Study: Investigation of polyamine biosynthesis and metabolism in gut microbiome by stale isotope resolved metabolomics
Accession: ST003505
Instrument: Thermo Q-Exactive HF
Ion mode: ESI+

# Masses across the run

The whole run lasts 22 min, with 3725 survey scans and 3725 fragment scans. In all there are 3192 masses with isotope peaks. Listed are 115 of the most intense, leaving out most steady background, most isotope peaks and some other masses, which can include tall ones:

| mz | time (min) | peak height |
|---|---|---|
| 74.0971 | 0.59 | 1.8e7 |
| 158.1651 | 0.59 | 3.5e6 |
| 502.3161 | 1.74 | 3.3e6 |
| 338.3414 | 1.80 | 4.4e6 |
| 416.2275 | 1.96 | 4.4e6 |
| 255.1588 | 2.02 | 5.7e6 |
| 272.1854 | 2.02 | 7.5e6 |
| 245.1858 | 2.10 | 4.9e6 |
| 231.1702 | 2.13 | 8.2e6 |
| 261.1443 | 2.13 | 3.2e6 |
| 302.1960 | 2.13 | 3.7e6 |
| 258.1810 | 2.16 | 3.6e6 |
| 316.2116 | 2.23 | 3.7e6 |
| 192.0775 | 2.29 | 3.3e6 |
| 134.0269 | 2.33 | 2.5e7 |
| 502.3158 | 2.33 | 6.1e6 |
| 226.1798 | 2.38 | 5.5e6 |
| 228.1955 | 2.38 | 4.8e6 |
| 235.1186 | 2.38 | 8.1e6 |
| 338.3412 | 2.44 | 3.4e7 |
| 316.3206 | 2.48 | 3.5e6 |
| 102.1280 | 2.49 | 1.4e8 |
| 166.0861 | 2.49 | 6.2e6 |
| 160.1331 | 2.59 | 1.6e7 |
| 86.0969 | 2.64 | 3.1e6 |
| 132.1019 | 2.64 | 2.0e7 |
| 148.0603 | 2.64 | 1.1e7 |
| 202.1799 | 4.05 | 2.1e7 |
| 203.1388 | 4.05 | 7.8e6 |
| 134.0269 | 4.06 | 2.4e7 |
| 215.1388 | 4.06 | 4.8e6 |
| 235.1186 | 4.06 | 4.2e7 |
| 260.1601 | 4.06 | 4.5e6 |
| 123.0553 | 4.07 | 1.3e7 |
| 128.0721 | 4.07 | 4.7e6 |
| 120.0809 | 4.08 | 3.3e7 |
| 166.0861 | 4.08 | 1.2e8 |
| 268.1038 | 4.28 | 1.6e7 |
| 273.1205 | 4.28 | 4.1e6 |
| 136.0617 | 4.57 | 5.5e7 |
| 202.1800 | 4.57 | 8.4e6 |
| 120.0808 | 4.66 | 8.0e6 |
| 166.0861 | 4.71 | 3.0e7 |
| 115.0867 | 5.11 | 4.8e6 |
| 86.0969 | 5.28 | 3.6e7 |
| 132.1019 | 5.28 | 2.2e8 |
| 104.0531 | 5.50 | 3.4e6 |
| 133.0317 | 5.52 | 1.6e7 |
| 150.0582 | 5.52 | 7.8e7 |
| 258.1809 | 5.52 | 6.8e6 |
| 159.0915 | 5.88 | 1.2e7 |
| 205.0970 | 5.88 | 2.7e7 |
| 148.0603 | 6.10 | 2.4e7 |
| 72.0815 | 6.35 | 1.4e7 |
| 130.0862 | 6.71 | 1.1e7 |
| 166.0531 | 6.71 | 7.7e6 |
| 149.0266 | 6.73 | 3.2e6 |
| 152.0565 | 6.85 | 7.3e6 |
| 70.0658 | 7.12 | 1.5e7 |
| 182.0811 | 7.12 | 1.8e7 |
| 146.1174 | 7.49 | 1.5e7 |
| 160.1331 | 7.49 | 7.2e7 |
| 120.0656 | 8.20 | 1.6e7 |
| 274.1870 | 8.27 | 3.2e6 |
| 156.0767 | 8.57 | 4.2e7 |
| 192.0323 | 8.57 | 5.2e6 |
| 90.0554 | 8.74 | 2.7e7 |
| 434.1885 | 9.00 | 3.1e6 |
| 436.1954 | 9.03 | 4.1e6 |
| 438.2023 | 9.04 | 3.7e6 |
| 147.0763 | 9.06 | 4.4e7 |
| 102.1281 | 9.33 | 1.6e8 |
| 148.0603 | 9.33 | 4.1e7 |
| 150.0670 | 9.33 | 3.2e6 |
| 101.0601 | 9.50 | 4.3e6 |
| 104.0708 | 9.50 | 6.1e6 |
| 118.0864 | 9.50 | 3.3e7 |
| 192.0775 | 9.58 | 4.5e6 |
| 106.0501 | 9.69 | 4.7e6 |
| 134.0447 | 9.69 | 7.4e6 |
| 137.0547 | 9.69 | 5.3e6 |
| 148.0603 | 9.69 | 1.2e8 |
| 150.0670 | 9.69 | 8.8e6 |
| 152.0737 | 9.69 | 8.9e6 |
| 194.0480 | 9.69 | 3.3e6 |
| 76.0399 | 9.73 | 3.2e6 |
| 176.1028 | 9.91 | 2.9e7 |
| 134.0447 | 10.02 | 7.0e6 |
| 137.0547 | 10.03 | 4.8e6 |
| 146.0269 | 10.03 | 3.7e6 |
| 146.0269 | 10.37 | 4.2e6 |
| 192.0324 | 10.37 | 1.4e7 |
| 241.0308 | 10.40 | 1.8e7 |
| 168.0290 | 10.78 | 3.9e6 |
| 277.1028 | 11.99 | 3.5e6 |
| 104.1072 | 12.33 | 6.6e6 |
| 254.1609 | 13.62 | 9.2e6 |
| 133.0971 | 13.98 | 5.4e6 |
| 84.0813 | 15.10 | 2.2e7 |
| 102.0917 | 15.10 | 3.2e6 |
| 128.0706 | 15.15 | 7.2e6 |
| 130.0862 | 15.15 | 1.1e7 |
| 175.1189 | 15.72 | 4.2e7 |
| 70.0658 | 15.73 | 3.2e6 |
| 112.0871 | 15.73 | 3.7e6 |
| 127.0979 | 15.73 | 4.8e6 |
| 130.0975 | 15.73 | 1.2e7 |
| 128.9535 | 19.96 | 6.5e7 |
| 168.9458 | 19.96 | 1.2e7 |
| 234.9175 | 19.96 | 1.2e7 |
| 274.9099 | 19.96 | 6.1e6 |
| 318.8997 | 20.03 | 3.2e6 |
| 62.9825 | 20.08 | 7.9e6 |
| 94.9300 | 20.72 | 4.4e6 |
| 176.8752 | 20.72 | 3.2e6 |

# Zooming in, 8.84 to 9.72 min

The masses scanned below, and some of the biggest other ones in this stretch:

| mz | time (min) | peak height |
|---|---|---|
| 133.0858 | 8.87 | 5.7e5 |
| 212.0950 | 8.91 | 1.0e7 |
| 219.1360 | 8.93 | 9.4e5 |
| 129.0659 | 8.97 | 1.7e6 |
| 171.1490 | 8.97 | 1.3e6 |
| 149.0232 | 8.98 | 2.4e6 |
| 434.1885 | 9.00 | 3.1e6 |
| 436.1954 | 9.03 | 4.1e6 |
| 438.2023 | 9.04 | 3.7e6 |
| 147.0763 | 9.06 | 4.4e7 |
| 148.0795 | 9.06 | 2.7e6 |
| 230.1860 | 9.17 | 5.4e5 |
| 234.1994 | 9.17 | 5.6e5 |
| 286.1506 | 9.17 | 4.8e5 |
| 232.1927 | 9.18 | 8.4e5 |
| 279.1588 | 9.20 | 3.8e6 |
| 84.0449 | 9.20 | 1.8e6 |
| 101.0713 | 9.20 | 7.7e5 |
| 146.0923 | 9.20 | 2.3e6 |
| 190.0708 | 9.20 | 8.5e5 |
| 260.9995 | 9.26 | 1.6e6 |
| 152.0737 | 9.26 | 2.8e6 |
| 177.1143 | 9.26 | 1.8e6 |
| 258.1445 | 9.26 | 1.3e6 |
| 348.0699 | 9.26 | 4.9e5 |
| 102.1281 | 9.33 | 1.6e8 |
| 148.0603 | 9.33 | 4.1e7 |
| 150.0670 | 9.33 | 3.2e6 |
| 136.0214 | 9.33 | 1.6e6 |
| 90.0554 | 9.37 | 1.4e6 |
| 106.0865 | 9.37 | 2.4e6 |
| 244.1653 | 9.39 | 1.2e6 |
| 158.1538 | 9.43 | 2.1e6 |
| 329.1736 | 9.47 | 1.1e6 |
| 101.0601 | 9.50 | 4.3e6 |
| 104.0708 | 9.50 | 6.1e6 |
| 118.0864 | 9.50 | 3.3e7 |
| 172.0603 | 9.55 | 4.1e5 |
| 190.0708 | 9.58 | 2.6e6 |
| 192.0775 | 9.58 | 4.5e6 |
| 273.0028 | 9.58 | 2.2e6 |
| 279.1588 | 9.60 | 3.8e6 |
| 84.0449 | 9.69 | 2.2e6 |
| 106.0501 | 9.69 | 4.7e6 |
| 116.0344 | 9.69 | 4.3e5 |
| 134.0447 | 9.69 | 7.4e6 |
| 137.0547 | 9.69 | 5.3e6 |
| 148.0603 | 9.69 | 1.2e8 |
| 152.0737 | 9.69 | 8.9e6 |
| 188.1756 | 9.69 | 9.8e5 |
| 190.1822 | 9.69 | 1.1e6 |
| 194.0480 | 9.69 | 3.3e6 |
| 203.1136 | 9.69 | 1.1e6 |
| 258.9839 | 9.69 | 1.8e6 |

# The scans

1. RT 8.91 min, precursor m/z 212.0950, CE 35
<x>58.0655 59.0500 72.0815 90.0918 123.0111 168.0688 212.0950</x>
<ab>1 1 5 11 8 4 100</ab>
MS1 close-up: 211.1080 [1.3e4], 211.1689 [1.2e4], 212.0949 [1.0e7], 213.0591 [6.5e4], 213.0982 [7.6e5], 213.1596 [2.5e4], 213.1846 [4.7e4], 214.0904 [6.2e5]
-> The ion is C7H18NO4S+. Confidence 1.00. Class: Organic sulfonic acids and derivatives.
Peak assignments: 58.0655: C3H8N+ loss of C4H10O4S; 59.0500: C3H7O+ loss of C4H11NO3S; 72.0815: C4H10N+ loss of C3H8O4S; 90.0918: C4H12NO+ loss of C3H6O3S; 123.0111: C3H7O3S+ loss of C4H11NO; 168.0688: C5H14NO3S+ loss of C2H4O; 212.0950: C7H18NO4S+ precursor

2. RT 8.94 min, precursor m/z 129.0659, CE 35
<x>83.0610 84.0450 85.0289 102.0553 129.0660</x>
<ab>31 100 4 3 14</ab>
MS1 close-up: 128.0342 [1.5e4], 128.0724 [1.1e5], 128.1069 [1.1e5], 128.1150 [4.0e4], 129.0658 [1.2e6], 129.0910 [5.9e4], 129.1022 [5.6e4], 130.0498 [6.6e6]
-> The ion is C5H9N2O2+. Confidence 1.00.
Peak assignments: 83.0610: C4H7N2+ loss of CH2O2; 84.0450: C4H6NO+ loss of CH3NO; 129.0660: C5H9N2O2+ precursor

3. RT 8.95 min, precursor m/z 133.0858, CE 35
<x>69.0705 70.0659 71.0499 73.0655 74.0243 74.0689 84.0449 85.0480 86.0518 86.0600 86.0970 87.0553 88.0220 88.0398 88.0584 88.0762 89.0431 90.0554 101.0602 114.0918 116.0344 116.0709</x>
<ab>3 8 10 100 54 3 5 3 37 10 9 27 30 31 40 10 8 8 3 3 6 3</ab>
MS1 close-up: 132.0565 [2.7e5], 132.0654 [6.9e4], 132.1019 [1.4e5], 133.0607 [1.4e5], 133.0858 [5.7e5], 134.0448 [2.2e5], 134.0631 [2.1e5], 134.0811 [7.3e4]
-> Likely formula C6H12O3 ([M+H]+, ion C6H13O3+). Some main peaks are unassigned, so the spectrum may be mixed.

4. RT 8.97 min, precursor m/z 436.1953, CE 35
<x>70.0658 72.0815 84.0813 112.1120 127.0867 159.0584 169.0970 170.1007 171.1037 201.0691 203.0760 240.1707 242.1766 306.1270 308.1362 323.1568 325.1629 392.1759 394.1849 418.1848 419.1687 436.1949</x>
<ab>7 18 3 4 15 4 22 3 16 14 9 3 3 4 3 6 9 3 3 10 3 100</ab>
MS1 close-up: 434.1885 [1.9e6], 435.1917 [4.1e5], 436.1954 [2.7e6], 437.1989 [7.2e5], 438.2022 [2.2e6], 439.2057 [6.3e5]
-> Ion formula probably C17H32N5O4S2+. The selected precursor is its M+2 isotope peak. Confidence 0.69.

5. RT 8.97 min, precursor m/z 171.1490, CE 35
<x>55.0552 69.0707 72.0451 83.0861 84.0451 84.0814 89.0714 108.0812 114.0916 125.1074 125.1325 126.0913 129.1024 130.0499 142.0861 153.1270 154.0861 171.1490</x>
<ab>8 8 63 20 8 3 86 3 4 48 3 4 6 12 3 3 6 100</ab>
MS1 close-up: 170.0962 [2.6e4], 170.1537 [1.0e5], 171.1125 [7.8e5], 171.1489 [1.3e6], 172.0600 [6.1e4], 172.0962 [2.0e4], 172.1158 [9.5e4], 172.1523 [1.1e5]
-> Tentatively 3-Cyclohexyl-1,1-dimethylurea, CN(C)C(=O)NC1CCCCC1 or a related isomer (C9H18N2O, [M+H]+). Confidence 0.54.
Candidates for C9H18N2O [M+H]+, with the chance of each: 3-Cyclohexyl-1,1-dimethylurea, CN(C)C(=O)NC1CCCCC1 0.31; not listed 0.69
Peak assignments: 55.0552: C4H7+ loss of C5H12N2O; 69.0707: C5H9+ loss of C4H10N2O; 72.0451: C3H6NO+ loss of C6H13N; 83.0861: C6H11+ loss of C3H8N2O; 84.0451: C4H6NO+ loss of C5H13N; 89.0714: C3H9N2O+ loss of C6H10; 108.0812: C7H10N+; 114.0916: C6H12NO+ loss of C3H7N; 125.1074: C7H13N2+ loss of C2H6O; 126.0913: C7H12NO+ loss of C2H7N; 129.1024: C6H13N2O+ loss of C3H6; 171.1490: C9H19N2O+ precursor

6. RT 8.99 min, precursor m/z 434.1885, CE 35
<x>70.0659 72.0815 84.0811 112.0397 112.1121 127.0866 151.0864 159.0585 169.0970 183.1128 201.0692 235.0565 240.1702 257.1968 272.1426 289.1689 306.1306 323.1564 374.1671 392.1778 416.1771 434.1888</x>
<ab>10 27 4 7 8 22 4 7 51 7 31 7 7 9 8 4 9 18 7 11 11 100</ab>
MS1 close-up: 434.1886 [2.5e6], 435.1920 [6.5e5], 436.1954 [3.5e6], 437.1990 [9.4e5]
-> Likely formula C17H31N5O4S2 ([M+H]+, ion C17H32N5O4S2+). Confidence 0.87. Class: Carboxylic acids and derivatives.
Peak assignments: 70.0659: C4H8N+; 72.0815: C4H10N+; 84.0811: C5H10N+; 112.0397: C5H6NO2+; 112.1121: C7H14N+; 127.0866: C6H11N2O+; 151.0864: C8H11N2O+; 159.0585: C6H11N2OS+; 169.0970: C8H13N2O2+; 183.1128: C9H15N2O2+; 201.0692: C8H13N2O2S+; 272.1426: C12H22N3O2S+ loss of C5H10N2O2S; 306.1306: C12H24N3O2S2+ loss of C5H8N2O2; 434.1888: C17H32N5O4S2+ precursor

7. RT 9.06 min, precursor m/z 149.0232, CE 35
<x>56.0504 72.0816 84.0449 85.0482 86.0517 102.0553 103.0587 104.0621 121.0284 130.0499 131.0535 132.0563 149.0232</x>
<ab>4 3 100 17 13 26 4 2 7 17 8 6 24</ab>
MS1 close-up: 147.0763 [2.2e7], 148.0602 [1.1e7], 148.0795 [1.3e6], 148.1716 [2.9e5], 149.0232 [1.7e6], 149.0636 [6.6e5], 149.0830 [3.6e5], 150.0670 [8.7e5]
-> Ion formula probably C8H5O3+. Possibly formed in the source. Some main peaks are unassigned, so the spectrum may be mixed.

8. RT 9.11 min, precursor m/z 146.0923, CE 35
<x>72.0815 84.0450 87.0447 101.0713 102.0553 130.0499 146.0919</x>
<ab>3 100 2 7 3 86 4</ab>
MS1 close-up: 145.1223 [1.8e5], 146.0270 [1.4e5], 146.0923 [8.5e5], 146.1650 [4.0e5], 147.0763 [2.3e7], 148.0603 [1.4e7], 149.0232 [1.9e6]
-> Likely formula C5H11N3O2 ([M+H]+, ion C5H12N3O2+). Confidence 0.99. Class: Carboxylic acids and derivatives.
Candidates for C5H11N3O2 [M+H]+, with the chance of each: 4-guanidinobutanoic acid, NC(N)=NCCCC(=O)O 0.38; not listed 0.62
Peak assignments: 84.0450: C4H6NO+ loss of CH6N2O; 101.0713: C4H9N2O+ loss of CH3NO; 146.0919: C5H12N3O2+ precursor

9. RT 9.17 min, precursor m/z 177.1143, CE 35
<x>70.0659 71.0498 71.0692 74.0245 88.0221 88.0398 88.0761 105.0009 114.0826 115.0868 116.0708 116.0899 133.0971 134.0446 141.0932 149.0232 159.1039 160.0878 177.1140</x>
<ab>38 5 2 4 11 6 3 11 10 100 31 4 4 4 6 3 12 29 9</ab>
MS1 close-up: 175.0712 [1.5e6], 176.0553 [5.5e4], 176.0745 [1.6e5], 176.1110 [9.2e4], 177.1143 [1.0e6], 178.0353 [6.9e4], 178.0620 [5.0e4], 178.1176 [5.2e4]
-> Precursor loses NH3 to 160.0878, H2O to 159.1039. Fragments with one fitting formula: 160.0878 C9H10N3+, 71.0498 C4H7O+.

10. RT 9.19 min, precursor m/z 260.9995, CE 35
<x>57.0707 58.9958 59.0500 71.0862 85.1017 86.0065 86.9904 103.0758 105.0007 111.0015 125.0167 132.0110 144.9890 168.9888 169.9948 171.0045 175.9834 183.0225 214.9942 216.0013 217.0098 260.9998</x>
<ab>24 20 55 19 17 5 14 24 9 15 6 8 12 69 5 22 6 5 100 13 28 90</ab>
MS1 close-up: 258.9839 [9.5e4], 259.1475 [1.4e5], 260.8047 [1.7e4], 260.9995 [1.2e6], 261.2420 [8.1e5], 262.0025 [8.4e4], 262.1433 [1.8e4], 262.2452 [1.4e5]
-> Precursor loses CO2 to 217.0098, CH2O2 to 214.9942.

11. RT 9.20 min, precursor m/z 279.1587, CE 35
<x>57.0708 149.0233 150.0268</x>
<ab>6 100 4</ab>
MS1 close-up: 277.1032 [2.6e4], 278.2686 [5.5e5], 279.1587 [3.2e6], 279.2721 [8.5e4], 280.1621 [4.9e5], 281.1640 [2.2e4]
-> Tentatively Dibutyl phthalate, CCCCOC(=O)c1ccccc1C(=O)OCCCC or a related isomer (C16H22O4, [M+H]+). Confidence 0.55.
Peak assignments: 57.0708: C4H9+; 149.0233: C8H5O3+ loss of C8H18O

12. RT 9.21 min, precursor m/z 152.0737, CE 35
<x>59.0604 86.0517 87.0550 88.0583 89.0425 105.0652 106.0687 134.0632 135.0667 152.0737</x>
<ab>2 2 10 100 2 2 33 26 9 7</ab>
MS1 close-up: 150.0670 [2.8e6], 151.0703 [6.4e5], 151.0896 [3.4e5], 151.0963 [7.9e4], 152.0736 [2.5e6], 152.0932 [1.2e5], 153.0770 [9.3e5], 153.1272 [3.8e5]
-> Precursor loses H2O to 134.0632, CH2O2 to 106.0687, CH2O2 + H2O to 88.0583.

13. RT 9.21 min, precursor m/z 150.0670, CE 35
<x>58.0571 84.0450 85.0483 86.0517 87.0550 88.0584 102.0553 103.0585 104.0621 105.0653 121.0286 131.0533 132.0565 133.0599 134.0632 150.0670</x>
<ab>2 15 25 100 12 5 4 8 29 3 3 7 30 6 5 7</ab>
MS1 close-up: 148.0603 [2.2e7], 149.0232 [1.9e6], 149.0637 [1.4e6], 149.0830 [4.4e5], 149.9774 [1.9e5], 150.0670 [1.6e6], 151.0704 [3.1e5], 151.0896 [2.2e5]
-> The ion is C5H10NO4+. The selected precursor is its M+2 isotope peak.

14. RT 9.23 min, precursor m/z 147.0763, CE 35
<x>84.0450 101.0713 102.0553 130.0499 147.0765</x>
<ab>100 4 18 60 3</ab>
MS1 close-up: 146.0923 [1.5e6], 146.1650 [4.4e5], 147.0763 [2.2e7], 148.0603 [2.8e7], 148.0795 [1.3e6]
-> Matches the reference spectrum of Glutamine. Formula C5H10N2O3, ion [M+H]+, structure N=C(O)CCC(N)C(=O)O.
Peak assignments: 84.0450: C4H6NO+ loss of CH5NO2; 101.0713: C4H9N2O+ loss of CH2O2; 102.0553: C4H8NO2+ loss of CH3NO; 130.0499: C5H8NO3+ loss of NH3; 147.0765: C5H11N2O3+ precursor

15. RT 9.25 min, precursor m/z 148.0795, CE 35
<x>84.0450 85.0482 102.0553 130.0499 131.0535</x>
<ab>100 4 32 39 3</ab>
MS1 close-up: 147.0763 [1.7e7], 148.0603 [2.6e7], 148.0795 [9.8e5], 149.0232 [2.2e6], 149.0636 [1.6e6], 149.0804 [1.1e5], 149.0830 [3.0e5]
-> Likely Glutamine, NC(=O)CCC(N)C(=O)O (C5H10N2O3, [M+H]+). Confidence 0.85. Class: Carboxylic acids and derivatives. The selected precursor is its M+1 isotope peak. The spectrum may be mixed.

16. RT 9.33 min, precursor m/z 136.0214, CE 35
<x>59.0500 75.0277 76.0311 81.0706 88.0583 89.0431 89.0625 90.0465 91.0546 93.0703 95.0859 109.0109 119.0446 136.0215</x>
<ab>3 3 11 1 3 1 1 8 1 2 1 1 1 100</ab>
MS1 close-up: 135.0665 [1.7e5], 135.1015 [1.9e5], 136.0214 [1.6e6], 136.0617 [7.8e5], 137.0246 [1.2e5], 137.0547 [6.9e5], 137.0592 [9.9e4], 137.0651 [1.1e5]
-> Ion formula probably C7H6NS+. This spectrum alone may not be enough to confirm it. Confidence 0.73.
Peak assignments: 76.0311: C6H4+•; 90.0465: C7H6+•; 109.0109: C6H5S+ loss of HCN; 136.0215: C7H6NS+ precursor

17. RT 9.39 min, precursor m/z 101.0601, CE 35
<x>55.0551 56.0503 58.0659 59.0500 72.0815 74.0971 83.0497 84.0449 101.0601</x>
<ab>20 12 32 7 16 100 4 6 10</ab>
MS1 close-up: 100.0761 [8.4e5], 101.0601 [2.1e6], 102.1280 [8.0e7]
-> Precursor loses CH2O2 to 55.0551.

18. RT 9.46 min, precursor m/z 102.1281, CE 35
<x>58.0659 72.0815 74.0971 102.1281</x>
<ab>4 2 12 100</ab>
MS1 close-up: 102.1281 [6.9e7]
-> Likely Triethylamine, CCN(CC)CC (C6H15N, [M+H]+). Confidence 0.77. Class: Organonitrogen compounds.
Candidates for C6H15N [M+H]+, with the chance of each: Triethylamine, CCN(CC)CC 0.77; not listed 0.23
Peak assignments: 58.0659: C3H8N+ loss of C3H8; 72.0815: C4H10N+ loss of C2H6; 74.0971: C4H12N+ loss of C2H4; 102.1281: C6H16N+ precursor

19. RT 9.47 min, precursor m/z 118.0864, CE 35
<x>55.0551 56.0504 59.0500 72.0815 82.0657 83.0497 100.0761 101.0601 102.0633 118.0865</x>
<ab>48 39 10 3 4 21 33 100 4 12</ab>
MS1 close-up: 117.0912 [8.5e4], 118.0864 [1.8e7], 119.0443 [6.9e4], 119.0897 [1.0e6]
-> [M+H]+ of C5H11NO2. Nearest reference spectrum 5-aminopentanoate, NCCCCC(=O)O; the fit is partial, so an isomer is as likely. Could also be 3-Amino-2,2-dimethylpropanoic acid (CC(C)(CN)C(=O)O).
Peak assignments: 55.0551: C4H7+ loss of CH5NO2; 56.0504: C3H6N+ loss of C2H6O2; 59.0500: C3H7O+ loss of C2H5NO; 72.0815: C4H10N+ loss of CH2O2; 82.0657: C5H8N+ loss of 2 H2O; 83.0497: C5H7O+ loss of H2O + NH3; 100.0761: C5H10NO+ loss of H2O; 101.0601: C5H9O2+ loss of NH3; 118.0865: C5H12NO2+ precursor

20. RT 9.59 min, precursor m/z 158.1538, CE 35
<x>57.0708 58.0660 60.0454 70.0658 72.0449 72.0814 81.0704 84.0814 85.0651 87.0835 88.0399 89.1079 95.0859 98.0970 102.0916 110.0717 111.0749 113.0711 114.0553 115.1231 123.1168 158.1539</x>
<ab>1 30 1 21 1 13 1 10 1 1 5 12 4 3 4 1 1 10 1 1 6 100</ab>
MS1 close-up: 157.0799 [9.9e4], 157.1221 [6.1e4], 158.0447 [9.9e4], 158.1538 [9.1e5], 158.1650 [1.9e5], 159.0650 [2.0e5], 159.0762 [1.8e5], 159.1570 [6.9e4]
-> Likely formula C9H19NO ([M+H]+, ion C9H20NO+). Confidence 0.73.
Candidates for C9H19NO [M+H]+, with the chance of each: 2,2,6,6-Tetramethyl-4-piperidinol, CC1(C)CC(O)CC(C)(C)N1 0.44; not listed 0.56
Peak assignments: 57.0708: C4H9+ loss of C5H11NO; 58.0660: C3H8N+ loss of C6H12O; 70.0658: C4H8N+ loss of C5H12O; 72.0449: C3H6NO+ loss of C6H14; 72.0814: C4H10N+ loss of C5H10O; 84.0814: C5H10N+ loss of C4H10O; 85.0651: C5H9O+ loss of C4H11N; 95.0859: C7H11+; 98.0970: C6H12N+ loss of C3H8O; 102.0916: C5H12NO+ loss of C4H8; 123.1168: C9H15+ loss of H2O + NH3; 158.1539: C9H20NO+ precursor

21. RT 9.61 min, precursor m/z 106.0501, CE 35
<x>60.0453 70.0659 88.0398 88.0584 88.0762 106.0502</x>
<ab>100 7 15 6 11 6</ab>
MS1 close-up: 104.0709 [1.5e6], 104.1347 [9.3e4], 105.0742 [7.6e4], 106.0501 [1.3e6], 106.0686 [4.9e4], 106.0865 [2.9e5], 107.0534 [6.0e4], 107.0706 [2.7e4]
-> Likely SERINE, NC(CO)C(=O)O (C3H7NO3, [M+H]+). Confidence 0.82. Class: Carboxylic acids and derivatives.
Candidates for C3H7NO3 [M+H]+, with the chance of each: SERINE, NC(CO)C(=O)O 0.82; not listed 0.18
Peak assignments: 60.0453: C2H6NO+ loss of CH2O2; 88.0398: C3H6NO2+ loss of H2O; 106.0502: C3H8NO3+ precursor

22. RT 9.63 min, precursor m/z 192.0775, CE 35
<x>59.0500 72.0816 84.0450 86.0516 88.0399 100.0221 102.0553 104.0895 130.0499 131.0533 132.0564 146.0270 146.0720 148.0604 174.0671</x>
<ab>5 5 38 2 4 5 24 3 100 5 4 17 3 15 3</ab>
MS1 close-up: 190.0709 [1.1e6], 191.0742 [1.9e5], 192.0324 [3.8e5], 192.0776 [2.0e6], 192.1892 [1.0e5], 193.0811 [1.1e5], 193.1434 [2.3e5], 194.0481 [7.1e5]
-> Likely N-acetyl-dl-glutamic acid, CC(=O)NC(CCC(=O)O)C(=O)O (C7H11NO5, [M+H]+). The selected precursor is its M+2 isotope peak. Confidence 0.78.

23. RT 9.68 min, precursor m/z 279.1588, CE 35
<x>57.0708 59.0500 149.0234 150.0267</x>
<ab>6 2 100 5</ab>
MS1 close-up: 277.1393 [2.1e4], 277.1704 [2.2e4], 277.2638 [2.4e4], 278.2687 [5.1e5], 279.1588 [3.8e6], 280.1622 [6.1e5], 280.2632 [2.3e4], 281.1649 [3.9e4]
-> Tentatively Dibutyl phthalate, CCCCOC(=O)c1ccccc1C(=O)OCCCC or a related isomer (C16H22O4, [M+H]+). Confidence 0.55. Class: Benzene and substituted derivatives.
Peak assignments: 57.0708: C4H9+; 149.0234: C8H5O3+ loss of C8H18O

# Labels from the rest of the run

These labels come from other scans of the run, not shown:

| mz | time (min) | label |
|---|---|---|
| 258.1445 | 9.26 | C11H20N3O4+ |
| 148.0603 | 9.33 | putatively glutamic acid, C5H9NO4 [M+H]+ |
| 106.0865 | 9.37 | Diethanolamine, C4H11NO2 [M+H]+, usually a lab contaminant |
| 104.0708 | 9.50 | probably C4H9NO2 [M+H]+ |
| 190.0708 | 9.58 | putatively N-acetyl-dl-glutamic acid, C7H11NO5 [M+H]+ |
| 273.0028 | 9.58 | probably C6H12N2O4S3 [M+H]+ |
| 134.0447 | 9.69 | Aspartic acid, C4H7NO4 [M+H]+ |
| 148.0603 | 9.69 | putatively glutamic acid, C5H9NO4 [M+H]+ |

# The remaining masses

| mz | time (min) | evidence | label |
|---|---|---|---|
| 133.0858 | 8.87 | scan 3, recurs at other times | probably C6H12O3 [M+H]+ (the spectrum may be mixed) (perhaps background, or a peak's tail) |
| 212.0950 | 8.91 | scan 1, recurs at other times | C7H18NO4S+ (perhaps background, or a peak's tail) |
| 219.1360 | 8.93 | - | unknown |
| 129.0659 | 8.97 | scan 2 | C5H9N2O2+ |
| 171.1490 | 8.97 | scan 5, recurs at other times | tentatively 3-Cyclohexyl-1,1-dimethylurea or an isomer, C9H18N2O [M+H]+ (perhaps background, or a peak's tail) |
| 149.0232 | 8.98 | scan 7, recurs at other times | tentatively C8H5O3+ (the spectrum may be mixed) (perhaps background, or a peak's tail) |
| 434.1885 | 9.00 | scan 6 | probably C17H31N5O4S2 [M+H]+ |
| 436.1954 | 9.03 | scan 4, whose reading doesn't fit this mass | unknown |
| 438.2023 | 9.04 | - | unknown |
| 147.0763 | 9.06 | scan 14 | putatively Glutamine, C5H10N2O3 [M+H]+ |
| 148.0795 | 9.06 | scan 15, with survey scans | probably an isotope peak of 147.0763 |
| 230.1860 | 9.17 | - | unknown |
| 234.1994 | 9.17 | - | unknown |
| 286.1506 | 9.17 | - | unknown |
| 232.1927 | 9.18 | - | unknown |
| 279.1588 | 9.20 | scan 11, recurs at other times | tentatively Dibutyl phthalate or an isomer, C16H22O4 [M+H]+, usually a lab contaminant (perhaps background, or a peak's tail) |
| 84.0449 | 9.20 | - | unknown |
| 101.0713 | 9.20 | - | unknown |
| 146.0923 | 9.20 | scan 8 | probably C5H11N3O2 [M+H]+ |
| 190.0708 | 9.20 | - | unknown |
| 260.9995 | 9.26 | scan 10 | unknown |
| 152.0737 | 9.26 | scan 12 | unknown |
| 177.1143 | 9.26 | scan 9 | unknown |
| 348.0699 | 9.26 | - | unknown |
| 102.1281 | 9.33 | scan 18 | likely Triethylamine, C6H15N [M+H]+, usually a lab contaminant |
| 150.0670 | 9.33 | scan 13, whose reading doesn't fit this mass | unknown |
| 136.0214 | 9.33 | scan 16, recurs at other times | tentatively C7H6NS+ (perhaps background, or a peak's tail) |
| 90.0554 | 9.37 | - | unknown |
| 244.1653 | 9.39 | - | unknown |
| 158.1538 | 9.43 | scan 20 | probably C9H19NO [M+H]+ |
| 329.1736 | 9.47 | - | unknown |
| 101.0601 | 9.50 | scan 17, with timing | probably [M+H-NH3]+ of the molecule that gives 118.0864 (tentatively 5-aminopentanoate or an isomer) |
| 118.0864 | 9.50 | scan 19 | tentatively 5-aminopentanoate or an isomer, C5H11NO2 [M+H]+ |
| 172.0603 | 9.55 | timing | probably [M+H-H2O]+ of the molecule that gives 190.0708 (putatively N-acetyl-dl-glutamic acid) |
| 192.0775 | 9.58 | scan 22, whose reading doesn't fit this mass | unknown |
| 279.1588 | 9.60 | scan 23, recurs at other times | tentatively Dibutyl phthalate or an isomer, C16H22O4 [M+H]+, usually a lab contaminant (perhaps background, or a peak's tail) |
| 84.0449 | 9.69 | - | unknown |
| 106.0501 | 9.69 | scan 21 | likely SERINE, C3H7NO3 [M+H]+ |
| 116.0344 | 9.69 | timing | probably [M+H-H2O]+ of the molecule that gives 134.0447 (Aspartic acid) |
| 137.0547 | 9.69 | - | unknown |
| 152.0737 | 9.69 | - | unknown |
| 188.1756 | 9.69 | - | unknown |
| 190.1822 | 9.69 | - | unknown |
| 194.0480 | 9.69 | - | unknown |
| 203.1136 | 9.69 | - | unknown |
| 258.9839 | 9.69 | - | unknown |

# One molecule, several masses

- At 9.50 min, 2 masses probably come from one molecule, tentatively 5-aminopentanoate or an isomer (C5H11NO2): 118.0864 [M+H]+ and 101.0601 [M+H-NH3]+.
- At 9.58 min, 2 masses probably come from one molecule, putatively N-acetyl-dl-glutamic acid (C7H11NO5): 190.0708 [M+H]+ and 172.0603 [M+H-H2O]+.
- At 9.69 min, 2 masses probably come from one molecule, Aspartic acid (C4H7NO4): 134.0447 [M+H]+ and 116.0344 [M+H-H2O]+.